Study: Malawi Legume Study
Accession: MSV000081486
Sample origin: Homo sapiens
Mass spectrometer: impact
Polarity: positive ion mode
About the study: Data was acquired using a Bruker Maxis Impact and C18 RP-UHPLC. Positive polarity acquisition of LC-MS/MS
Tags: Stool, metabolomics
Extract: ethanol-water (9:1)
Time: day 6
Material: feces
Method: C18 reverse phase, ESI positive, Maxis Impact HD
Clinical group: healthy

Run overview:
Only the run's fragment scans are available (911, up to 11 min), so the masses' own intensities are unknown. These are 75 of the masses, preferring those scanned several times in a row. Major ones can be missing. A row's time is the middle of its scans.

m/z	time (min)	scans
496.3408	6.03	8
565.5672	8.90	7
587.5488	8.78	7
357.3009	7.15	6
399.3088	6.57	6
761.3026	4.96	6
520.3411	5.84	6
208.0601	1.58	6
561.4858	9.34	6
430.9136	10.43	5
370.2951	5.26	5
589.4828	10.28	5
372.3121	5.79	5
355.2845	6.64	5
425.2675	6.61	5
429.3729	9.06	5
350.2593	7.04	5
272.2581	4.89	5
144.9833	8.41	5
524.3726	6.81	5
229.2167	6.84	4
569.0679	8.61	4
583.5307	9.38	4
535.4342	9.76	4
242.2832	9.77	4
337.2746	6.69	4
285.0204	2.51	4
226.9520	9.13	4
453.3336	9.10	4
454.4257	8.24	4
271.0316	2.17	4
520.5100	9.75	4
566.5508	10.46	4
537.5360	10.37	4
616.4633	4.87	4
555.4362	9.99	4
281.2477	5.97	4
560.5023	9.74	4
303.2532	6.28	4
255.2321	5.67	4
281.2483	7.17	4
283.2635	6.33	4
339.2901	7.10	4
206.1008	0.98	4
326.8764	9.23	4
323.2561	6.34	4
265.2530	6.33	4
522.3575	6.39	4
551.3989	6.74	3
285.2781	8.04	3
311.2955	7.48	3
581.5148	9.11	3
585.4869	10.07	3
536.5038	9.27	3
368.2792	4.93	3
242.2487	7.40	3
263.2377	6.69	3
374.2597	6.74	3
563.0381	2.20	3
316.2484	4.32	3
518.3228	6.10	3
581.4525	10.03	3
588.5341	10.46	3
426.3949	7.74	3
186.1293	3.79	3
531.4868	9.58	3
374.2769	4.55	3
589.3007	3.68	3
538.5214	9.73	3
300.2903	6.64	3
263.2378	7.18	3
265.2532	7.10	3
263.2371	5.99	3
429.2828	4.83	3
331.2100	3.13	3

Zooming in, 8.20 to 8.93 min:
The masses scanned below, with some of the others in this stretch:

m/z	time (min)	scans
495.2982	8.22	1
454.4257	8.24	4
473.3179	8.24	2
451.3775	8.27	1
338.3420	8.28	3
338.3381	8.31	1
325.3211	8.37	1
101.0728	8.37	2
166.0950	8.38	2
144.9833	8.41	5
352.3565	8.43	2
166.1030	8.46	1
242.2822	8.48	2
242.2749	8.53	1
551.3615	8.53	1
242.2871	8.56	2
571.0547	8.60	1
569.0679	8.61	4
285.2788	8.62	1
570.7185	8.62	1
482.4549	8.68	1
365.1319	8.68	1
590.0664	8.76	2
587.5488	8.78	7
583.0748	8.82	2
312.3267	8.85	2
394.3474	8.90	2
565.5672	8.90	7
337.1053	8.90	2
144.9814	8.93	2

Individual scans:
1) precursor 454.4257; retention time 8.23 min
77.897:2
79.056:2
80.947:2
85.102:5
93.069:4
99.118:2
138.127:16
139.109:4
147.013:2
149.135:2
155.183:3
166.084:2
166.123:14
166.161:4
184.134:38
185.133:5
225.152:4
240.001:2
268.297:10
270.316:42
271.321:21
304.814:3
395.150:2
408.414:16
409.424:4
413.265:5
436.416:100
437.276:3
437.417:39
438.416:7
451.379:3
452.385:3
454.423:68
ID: The ion is C28H56NO3+. This scan alone may not settle the call.
Peak formulas, by exact mass:
- 454.423 = precursor
- 436.416 = C28H54NO2+ (H2O lost)
- 270.316 = C18H40N+ (C10H16O3 lost)
- 185.133 = C14H17+
- 184.134 = C10H18NO2+
- 166.123 = C10H16NO+
- 93.069 = C7H9+
- 85.102 = C6H13+

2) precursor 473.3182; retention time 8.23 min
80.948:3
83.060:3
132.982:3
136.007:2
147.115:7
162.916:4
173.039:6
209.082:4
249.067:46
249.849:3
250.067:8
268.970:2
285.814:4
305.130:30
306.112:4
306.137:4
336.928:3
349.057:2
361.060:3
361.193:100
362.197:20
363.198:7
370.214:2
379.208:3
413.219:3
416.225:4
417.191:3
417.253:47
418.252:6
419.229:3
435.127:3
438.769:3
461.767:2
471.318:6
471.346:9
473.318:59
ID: Likely formula C29H45O3P ([M+H]+, ion C29H46O3P+). Class: Benzene and substituted derivatives. This scan alone may not settle the call.
Peak formulas, by exact mass:
- 473.318 = precursor
- 361.193 = C21H30O3P+ (C8H16 lost)
- 305.130 = C17H22O3P+ (C12H24 lost)
Ranked candidates for C29H45O3P [M+H]+:
- bis(2,4-ditert-butylphenyl) methyl phosphite, COP(Oc1ccc(C(C)(C)C)cc1C(C)(C)C)Oc1ccc(C(C)(C)C)cc1C(C)(C)C 17%
- CC(C)(C)c1ccc(OP(C)(=O)Oc2ccc(C(C)(C)C)cc2C(C)(C)C)c(C(C)(C)C)c1 15%
- other 68%

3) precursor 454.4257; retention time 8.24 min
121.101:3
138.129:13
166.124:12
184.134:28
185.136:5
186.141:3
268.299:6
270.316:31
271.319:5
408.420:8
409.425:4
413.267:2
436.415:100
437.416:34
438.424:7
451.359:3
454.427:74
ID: Tentatively 10-(octadecylamino)-10-oxodecanoic acid, CCCCCCCCCCCCCCCCCCNC(=O)CCCCCCCCC(=O)O or a related isomer (C28H55NO3, [M+H]+). Class: Fatty Acyls.
Peak formulas, by exact mass:
- 454.427 = precursor
- 436.415 = C28H54NO2+ (H2O lost)
- 408.420 = C27H54NO+ (CH2O2 lost)
- 270.316 = C18H40N+ (C10H16O3 lost)
- 268.299 = C18H38N+ (C10H18O3 lost)
- 184.134 = C10H18NO2+
- 166.124 = C10H16NO+
- 138.129 = C9H16N+

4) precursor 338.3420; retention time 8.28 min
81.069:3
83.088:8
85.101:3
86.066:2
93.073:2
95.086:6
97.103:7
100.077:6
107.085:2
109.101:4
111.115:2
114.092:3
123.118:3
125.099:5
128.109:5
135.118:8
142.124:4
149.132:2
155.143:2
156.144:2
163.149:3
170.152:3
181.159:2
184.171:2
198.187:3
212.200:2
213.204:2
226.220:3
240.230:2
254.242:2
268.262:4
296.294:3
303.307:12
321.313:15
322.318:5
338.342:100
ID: The ion is C22H44NO+.

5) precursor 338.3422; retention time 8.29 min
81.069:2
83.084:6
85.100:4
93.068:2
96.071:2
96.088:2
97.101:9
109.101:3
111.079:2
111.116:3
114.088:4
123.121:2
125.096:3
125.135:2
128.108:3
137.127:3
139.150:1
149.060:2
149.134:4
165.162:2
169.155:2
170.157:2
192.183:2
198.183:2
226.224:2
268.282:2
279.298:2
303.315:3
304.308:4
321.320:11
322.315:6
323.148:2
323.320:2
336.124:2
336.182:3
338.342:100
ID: The ion is C22H44NO+.

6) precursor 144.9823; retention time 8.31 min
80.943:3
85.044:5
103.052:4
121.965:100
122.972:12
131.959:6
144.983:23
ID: Likely inorganic or metal-containing ion.

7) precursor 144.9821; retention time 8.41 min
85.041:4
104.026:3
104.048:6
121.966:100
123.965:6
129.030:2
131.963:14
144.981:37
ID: Likely inorganic or metal-containing ion.

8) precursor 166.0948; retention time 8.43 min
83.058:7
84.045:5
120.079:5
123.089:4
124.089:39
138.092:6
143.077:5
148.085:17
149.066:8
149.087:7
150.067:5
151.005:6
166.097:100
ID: Precursor loses H2O to 148.085, HNCO to 123.089. Small ions: 84.045 C4H6NO+.

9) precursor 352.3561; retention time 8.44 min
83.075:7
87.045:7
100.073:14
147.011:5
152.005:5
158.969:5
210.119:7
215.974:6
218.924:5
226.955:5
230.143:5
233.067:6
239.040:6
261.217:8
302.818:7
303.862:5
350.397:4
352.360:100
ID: Ion formula probably C23H46NO+. This scan alone may not settle the call.

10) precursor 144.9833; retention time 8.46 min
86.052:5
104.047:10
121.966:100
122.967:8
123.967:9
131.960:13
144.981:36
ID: Ion formula probably C5H2N2NaS+. This scan alone may not settle the call. Some main peaks are unassigned, so the spectrum may be mixed.

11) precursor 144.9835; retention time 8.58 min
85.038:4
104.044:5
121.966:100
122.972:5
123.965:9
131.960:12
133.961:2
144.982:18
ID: Ion formula probably C5H2N2NaS+. This scan alone may not settle the call. Some main peaks are unassigned, so the spectrum may be mixed.

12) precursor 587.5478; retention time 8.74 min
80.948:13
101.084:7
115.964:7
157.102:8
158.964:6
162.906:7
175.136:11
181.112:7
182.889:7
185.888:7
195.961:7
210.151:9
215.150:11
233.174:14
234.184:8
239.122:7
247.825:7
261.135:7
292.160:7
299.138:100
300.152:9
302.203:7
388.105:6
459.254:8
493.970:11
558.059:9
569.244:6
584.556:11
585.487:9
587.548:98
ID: Ion formula probably C36H72N2NaO2+. Another ion of the same compound would help confirm this.

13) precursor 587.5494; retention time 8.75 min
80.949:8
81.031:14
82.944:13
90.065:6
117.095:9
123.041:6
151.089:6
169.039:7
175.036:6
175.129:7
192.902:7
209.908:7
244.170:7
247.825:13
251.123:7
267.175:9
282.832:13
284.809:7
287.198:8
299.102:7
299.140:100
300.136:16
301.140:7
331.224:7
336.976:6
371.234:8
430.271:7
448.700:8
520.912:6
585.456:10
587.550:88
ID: Ion formula probably C36H72N2NaO2+. Another ion of the same compound would help confirm this.

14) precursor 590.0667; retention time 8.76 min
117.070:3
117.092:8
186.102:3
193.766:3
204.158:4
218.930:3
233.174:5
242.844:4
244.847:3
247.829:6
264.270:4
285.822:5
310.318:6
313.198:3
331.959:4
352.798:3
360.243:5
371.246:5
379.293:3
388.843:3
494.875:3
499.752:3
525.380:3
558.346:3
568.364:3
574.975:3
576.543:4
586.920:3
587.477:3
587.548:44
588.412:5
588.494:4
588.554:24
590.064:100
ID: Likely inorganic or metal-containing ion. This scan alone may not settle the call.

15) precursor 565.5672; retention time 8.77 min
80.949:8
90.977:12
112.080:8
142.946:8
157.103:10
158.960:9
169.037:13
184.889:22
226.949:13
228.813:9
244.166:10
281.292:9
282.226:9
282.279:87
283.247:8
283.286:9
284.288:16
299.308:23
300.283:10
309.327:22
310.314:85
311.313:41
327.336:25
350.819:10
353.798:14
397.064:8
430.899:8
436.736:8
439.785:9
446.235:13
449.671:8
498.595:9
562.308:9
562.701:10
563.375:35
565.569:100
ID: Ion formula probably C36H73N2O2+.

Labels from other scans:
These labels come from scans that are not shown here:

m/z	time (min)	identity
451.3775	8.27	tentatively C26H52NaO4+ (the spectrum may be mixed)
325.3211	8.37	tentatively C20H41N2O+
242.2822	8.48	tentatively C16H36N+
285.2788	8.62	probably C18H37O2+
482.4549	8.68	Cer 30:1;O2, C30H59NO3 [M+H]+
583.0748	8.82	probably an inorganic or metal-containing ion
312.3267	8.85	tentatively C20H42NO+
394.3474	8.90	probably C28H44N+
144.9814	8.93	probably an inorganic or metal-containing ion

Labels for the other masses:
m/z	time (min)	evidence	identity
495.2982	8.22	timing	probably [M+Na]+ of the molecule that gives 473.3179 (C29H45O3P)
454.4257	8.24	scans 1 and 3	tentatively 10-(octadecylamino)-10-oxodecanoic acid or an isomer, C28H55NO3 [M+H]+, usually a lab contaminant
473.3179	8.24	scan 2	probably C29H45O3P [M+H]+
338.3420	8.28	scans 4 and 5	probably C22H44NO+
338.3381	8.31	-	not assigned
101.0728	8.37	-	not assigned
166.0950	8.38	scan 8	not assigned
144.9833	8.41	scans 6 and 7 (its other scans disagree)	probably an inorganic or metal-containing ion
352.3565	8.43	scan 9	tentatively C23H46NO+
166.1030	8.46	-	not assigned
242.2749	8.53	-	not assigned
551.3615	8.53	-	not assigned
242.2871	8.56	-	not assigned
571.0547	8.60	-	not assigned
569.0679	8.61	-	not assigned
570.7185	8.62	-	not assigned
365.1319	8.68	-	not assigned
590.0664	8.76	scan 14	probably an inorganic or metal-containing ion
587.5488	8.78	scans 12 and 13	tentatively C36H72N2NaO2+
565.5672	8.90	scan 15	tentatively C36H73N2O2+
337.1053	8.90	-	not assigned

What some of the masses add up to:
- At 8.24 min, 2 masses probably come from one molecule, C29H45O3P: 473.3179 [M+H]+ and 495.2982 [M+Na]+.